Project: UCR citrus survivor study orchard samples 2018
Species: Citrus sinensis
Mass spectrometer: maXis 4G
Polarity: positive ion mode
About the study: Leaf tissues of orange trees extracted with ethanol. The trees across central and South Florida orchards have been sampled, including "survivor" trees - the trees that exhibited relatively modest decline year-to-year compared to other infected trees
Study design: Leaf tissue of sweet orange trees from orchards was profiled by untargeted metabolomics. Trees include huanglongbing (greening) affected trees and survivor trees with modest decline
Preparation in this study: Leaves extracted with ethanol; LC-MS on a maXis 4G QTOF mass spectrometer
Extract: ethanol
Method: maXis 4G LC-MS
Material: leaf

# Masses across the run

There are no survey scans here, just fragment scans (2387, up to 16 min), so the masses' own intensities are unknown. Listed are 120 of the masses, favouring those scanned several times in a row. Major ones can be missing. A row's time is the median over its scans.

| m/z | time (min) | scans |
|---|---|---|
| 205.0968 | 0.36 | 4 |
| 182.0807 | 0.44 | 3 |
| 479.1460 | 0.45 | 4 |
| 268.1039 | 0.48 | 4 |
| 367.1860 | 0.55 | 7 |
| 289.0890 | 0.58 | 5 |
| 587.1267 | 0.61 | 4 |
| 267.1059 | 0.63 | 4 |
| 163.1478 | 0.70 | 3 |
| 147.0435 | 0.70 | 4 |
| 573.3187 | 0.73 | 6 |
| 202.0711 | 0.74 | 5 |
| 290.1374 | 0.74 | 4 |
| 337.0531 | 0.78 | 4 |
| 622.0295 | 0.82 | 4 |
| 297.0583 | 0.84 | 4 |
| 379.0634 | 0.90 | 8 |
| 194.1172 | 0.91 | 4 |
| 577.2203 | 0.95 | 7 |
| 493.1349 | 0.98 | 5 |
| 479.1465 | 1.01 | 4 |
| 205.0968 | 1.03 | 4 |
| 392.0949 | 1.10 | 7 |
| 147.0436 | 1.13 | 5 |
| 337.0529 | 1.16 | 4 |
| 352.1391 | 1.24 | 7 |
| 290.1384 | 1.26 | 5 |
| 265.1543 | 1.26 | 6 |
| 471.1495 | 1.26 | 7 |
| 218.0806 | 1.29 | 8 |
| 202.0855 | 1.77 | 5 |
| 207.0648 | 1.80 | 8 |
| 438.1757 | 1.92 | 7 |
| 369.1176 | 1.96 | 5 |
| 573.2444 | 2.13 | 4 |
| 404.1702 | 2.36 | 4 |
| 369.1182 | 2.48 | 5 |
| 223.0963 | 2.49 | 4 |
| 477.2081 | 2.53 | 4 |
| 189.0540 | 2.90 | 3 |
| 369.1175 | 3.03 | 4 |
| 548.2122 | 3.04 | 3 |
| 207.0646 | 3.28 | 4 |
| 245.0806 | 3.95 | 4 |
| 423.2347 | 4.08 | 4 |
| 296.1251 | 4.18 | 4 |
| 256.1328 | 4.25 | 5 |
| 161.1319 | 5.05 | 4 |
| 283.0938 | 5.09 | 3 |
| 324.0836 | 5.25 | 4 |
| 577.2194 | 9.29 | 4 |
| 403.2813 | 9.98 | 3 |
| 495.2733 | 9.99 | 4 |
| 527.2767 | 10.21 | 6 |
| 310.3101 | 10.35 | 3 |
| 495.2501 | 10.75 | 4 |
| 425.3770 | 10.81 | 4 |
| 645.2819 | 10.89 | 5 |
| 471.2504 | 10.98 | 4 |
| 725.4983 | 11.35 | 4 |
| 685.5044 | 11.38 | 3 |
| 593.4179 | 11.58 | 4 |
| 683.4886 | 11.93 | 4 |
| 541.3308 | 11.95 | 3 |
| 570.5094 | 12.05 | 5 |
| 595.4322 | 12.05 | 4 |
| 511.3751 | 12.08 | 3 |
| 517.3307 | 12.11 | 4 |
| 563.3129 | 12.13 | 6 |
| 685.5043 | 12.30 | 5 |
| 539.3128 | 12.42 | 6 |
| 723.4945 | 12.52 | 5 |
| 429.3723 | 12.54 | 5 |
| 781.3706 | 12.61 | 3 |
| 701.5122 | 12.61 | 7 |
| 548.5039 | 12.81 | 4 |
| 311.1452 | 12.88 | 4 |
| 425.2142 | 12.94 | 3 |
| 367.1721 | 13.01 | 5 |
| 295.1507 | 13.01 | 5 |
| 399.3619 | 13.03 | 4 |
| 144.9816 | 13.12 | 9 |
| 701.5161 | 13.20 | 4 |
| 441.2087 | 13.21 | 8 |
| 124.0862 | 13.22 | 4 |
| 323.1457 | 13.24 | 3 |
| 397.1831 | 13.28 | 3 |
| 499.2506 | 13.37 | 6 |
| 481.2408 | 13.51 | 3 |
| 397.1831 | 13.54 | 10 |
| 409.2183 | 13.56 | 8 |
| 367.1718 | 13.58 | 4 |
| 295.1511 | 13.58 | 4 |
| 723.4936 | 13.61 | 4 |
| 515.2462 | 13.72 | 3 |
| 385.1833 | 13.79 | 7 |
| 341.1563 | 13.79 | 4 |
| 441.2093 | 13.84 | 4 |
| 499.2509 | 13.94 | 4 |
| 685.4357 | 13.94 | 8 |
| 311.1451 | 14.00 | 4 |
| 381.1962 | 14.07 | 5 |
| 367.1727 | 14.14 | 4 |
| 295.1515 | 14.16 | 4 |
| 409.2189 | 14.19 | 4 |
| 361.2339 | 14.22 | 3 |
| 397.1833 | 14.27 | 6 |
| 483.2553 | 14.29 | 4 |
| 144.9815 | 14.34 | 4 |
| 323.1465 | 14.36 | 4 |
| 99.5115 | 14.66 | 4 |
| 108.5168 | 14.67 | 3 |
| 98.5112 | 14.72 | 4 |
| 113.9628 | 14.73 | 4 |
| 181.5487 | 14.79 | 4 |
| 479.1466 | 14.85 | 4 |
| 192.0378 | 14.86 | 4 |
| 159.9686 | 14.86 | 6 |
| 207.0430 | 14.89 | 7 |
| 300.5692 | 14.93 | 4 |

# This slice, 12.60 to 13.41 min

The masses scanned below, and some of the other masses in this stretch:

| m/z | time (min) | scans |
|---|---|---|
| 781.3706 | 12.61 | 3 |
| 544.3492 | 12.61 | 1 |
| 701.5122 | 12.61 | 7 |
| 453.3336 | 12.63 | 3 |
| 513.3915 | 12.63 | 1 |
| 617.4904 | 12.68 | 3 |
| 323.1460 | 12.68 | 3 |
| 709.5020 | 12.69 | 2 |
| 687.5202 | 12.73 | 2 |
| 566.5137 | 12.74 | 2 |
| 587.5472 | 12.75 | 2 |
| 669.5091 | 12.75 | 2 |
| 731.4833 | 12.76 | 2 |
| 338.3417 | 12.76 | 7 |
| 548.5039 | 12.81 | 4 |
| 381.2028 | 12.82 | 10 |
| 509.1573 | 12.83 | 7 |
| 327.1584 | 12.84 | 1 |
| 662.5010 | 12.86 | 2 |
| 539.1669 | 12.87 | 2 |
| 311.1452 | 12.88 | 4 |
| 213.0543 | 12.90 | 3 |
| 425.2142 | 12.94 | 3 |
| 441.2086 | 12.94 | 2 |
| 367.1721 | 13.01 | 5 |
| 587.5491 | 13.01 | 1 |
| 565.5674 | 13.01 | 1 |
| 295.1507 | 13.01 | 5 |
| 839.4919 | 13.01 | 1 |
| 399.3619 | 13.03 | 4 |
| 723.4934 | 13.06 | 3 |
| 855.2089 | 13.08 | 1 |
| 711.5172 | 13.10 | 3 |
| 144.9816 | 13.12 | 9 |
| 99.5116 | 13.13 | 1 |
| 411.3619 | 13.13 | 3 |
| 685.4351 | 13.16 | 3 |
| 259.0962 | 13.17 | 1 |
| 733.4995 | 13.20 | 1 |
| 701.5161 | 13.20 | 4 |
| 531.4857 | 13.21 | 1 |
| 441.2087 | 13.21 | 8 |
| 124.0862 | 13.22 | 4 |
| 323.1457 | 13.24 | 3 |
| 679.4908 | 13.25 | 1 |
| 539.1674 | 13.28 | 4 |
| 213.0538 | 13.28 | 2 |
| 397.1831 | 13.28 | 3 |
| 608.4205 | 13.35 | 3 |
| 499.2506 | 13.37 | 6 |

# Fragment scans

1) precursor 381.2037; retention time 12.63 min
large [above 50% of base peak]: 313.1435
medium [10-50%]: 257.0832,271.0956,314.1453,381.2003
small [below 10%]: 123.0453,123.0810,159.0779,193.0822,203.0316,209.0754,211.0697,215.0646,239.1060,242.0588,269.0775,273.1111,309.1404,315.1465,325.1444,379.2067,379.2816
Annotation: Best ion formula, uncertain: C22H30NaO4+. This scan alone may not settle the call.

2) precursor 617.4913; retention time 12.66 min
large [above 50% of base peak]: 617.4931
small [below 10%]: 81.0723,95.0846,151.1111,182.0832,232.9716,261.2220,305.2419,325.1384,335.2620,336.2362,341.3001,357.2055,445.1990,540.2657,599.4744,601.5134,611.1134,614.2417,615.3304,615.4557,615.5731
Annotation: By mass alone: 151.1111 C10H15O+, 95.0846 C7H11+.

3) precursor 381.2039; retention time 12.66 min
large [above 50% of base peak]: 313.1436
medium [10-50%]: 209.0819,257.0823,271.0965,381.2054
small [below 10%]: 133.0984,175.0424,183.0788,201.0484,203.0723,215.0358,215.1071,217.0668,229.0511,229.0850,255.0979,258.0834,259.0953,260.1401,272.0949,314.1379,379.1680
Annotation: Best ion formula, uncertain: C22H30NaO4+. This scan alone may not settle the call.

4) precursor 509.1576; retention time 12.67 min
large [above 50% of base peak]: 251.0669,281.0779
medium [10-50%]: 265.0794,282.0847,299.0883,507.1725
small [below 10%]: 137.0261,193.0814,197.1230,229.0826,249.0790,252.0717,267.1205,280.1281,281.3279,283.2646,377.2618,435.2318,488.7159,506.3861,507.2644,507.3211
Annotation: Reads as metal adduct ion. (p = 0.55)

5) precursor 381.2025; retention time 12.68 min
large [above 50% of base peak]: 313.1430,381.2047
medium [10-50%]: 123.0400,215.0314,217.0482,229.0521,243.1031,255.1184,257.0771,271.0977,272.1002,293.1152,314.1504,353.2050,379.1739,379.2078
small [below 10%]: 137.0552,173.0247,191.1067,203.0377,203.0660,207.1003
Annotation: Not annotated.

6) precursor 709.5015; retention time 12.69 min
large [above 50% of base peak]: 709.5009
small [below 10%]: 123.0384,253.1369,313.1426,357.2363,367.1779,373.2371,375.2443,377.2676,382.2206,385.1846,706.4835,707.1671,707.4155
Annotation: Best ion formula, uncertain: C42H70NaO7+. This ion alone may not settle the call.

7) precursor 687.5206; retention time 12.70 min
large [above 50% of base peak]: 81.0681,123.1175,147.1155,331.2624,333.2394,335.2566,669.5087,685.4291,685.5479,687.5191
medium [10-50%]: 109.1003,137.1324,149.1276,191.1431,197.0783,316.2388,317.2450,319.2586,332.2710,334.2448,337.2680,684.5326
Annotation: Best ion formula, uncertain: C42H71O7+. This scan alone may not settle the call.

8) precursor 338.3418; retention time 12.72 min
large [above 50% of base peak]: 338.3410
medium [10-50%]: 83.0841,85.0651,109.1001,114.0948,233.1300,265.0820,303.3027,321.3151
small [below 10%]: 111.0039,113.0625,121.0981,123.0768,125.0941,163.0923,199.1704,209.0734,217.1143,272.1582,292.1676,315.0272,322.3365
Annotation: Best ion formula, uncertain: C22H44NO+. This scan alone may not settle the call.

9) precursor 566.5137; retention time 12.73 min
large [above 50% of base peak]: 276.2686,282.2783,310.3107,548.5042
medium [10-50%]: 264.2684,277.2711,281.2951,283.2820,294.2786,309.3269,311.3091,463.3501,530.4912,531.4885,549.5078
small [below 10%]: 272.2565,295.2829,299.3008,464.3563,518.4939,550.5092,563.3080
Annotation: Best ion formula, uncertain: C35H68NO4+. This ion alone may not settle the call.

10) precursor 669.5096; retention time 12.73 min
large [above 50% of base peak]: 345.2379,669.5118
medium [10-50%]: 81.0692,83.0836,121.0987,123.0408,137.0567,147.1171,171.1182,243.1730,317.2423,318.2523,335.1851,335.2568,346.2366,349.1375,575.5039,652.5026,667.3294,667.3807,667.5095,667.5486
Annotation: By mass alone: 81.0692 C6H9+.

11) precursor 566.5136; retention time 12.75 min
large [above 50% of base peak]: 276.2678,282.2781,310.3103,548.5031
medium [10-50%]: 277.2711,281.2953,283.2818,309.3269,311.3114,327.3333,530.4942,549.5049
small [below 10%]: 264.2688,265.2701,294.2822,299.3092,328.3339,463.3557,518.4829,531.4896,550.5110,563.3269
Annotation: Best ion formula, uncertain: C35H68NO4+. This ion alone may not settle the call.

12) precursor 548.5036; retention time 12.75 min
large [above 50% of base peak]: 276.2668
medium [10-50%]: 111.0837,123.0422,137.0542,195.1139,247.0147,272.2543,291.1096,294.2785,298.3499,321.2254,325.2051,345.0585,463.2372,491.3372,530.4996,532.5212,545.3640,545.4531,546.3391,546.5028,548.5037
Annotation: Ion formula C35H66NO3+; adduct and structure open. This scan alone may not settle the call. Some main peaks are unassigned, so the spectrum may be mixed.

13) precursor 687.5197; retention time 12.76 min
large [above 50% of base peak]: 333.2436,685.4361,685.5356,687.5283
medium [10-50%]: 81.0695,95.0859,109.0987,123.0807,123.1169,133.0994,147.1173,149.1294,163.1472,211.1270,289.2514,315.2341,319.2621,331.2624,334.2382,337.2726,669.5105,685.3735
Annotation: By mass alone: 163.1472 C12H19+, 81.0695 C6H9+.

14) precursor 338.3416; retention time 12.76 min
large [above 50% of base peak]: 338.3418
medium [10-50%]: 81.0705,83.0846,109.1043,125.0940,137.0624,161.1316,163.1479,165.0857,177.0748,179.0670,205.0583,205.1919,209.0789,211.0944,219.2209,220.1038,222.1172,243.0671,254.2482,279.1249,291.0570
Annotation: Ion formula C22H44NO+; adduct and structure open. This scan alone may not settle the call.

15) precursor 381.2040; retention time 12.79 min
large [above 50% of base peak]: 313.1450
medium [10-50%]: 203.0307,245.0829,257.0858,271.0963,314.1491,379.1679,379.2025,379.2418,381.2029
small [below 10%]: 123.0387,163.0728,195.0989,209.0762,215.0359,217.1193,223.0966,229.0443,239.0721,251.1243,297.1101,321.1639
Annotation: Best ion formula, uncertain: C24H29O4+. This scan alone may not settle the call.

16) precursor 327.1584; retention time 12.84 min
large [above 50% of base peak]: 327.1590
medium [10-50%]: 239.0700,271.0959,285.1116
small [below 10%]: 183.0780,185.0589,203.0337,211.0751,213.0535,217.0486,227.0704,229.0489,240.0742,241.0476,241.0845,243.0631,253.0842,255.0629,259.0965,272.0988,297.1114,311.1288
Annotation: C20H23O4+; most likely C20H22O4 as [M+H]+. No structure assigned. (p = 0.99).
Peaks: m/z 327.1590 precursor; m/z 297.1114 C18H17O4+ (C2H6 lost); m/z 285.1116 C17H17O4+ (C3H6 lost); m/z 271.0959 C16H15O4+ (C4H8 lost); m/z 255.0629 C15H11O4+ (C5H12 lost); m/z 253.0842 C16H13O3+ (C4H10O lost); m/z 243.0631 C14H11O4+ (C6H12 lost); m/z 241.0845 C15H13O3+ (C5H10O lost); m/z 241.0476 C14H9O4+ (C6H14 lost); m/z 229.0489 C13H9O4+ (C7H14 lost); m/z 217.0486 C12H9O4+ (C8H14 lost); m/z 213.0535 C13H9O3+ (C7H14O lost); m/z 211.0751 C14H11O2+ (C6H12O2 lost); m/z 203.0337 C11H7O4+ (C9H16 lost); m/z 185.0589 C12H9O2+ (C8H14O2 lost)
Ranked candidates for C20H22O4 [M+H]+: Dentatin, C=CC(C)(C)c1c2c(c(OC)c3ccc(=O)oc13)C=CC(C)(C)O2 (0.29); C=CC(C)(C)c1c(OC)c2c(c3ccc(=O)oc13)OC(C)(C)C=C2 (0.17); something else (0.54)

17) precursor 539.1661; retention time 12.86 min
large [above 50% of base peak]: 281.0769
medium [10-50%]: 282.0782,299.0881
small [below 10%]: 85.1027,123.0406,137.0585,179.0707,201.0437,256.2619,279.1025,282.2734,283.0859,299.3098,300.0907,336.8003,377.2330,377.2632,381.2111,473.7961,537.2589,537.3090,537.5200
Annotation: Best ion formula, uncertain: C30H28NaO8+. This scan alone may not settle the call. (p = 0.82).
Peaks: m/z 299.0881 C15H16NaO5+; m/z 281.0769 C15H14NaO4+; m/z 123.0406 C5H8NaO2+

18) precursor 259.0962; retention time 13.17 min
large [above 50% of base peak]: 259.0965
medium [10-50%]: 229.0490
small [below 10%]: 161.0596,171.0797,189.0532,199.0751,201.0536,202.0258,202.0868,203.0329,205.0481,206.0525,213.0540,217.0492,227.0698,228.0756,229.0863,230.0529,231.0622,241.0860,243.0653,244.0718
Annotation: C15H15O4+; most likely C15H14O4 as [M+H]+. No structure assigned. (p = 0.91).
Peaks: m/z 259.0965 precursor; m/z 244.0718 C14H12O4+•; m/z 229.0490 C13H9O4+ (C2H6 lost); m/z 227.0698 C14H11O3+ (CH4O lost); m/z 217.0492 C12H9O4+ (C3H6 lost); m/z 213.0540 C13H9O3+ (C2H6O lost); m/z 205.0481 C11H9O4+ (C4H6 lost); m/z 201.0536 C12H9O3+ (C3H6O lost); m/z 199.0751 C13H11O2+ (C2H4O2 lost); m/z 189.0532 C11H9O3+ (C4H6O lost)
Ranked candidates for C15H14O4 [M+H]+: Xanthoxyletin, COc1c2c(cc3oc(=O)ccc13)OC(C)(C)C=C2 (0.24); 5-Methoxyseselin, COc1cc2c(c3oc(=O)ccc13)C=CC(C)(C)O2 (0.07); something else (0.69)

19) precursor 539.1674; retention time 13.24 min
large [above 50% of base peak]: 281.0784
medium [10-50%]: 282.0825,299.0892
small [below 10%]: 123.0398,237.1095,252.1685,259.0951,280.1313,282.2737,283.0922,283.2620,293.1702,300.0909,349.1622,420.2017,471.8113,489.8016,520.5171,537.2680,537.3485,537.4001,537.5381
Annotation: Ion formula C30H28NaO8+; adduct and structure open. (p = 0.99).
Peaks: m/z 299.0892 C17H15O5+; m/z 281.0784 C17H13O4+

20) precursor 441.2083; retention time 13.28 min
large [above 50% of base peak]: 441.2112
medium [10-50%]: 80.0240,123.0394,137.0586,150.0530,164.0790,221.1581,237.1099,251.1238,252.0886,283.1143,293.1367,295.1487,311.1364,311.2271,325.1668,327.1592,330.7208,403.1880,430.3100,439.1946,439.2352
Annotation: By mass alone: 80.0240 C3H2N3+.

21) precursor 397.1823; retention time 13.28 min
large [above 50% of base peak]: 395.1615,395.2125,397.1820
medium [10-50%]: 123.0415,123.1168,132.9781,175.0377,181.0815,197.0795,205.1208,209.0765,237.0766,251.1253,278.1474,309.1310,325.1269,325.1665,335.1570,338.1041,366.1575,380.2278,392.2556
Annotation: Best ion formula, uncertain: C18H30NaO8+. This scan alone may not settle the call.

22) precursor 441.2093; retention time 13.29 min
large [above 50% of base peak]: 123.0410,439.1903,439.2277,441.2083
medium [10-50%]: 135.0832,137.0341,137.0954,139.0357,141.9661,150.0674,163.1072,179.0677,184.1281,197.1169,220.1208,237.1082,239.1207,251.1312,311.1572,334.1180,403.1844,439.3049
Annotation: By mass alone: 163.1072 C6H15N2O3+, 137.0954 C9H13O+.

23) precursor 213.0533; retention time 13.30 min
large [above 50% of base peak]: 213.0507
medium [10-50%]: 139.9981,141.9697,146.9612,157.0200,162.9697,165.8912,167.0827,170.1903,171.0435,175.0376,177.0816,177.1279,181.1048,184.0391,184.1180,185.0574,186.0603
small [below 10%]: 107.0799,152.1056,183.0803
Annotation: Precursor loses CO to 185.0574, C2H2O to 171.0435.

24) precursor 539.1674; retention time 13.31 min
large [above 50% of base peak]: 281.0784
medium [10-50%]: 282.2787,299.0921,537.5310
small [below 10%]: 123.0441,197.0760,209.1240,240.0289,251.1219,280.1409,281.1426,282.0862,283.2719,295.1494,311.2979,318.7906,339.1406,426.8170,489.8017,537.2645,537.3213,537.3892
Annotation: Best ion formula, uncertain: C30H28NaO8+. (p = 0.57).
Peaks: m/z 281.0784 C17H13O4+; m/z 123.0441 C7H7O2+

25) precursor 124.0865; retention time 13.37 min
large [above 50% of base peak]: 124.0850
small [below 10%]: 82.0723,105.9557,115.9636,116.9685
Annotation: Best ion formula, uncertain: C6H10N3+.

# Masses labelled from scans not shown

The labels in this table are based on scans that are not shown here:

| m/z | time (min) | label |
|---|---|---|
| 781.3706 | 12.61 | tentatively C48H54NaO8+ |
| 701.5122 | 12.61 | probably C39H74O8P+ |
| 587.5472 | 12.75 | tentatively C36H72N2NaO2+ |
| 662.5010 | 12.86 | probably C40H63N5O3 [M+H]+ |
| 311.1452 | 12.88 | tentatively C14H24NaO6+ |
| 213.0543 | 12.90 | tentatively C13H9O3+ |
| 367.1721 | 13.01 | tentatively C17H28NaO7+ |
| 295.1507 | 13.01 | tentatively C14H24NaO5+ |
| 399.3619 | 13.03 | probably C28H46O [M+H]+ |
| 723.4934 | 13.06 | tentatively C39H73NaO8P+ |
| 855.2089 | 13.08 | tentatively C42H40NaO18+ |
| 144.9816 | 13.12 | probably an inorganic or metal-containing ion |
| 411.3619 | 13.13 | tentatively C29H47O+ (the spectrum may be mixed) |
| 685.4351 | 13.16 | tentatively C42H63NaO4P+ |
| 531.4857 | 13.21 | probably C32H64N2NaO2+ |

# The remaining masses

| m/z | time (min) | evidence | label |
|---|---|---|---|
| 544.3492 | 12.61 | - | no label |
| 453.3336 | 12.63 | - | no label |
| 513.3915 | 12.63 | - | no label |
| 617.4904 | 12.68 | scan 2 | no label |
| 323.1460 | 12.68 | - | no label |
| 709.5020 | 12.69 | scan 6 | tentatively C42H70NaO7+ |
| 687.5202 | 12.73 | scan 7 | tentatively C42H71O7+ |
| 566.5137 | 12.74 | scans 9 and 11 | tentatively C35H68NO4+ |
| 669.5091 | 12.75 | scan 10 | no label |
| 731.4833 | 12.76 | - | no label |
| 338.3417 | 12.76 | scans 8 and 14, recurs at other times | tentatively C22H44NO+ (perhaps background, or a peak's tail) |
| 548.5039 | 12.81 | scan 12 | probably C35H66NO3+ (the spectrum may be mixed) |
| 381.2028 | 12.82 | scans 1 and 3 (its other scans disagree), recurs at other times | tentatively C22H30NaO4+ (perhaps background, or a peak's tail) |
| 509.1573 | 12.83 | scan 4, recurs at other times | probably a metal adduct ion (perhaps background, or a peak's tail) |
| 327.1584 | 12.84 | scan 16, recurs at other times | probably C20H22O4 [M+H]+ (perhaps background, or a peak's tail) |
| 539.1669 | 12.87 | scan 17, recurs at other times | tentatively C30H28NaO8+ (perhaps background, or a peak's tail) |
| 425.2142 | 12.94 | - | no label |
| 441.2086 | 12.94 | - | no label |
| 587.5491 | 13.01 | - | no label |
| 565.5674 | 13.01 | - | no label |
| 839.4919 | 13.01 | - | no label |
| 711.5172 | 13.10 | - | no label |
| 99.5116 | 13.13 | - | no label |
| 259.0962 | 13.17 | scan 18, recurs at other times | probably C15H14O4 [M+H]+ (perhaps background, or a peak's tail) |
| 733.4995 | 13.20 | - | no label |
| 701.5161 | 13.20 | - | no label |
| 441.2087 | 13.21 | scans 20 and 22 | no label |
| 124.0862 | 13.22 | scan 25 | tentatively C6H10N3+ |
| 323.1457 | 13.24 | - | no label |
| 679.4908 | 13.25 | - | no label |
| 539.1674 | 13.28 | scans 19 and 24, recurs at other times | C30H28NaO8+ (perhaps background, or a peak's tail) |
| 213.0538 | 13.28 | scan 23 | no label |
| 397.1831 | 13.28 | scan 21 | tentatively C18H30NaO8+ |
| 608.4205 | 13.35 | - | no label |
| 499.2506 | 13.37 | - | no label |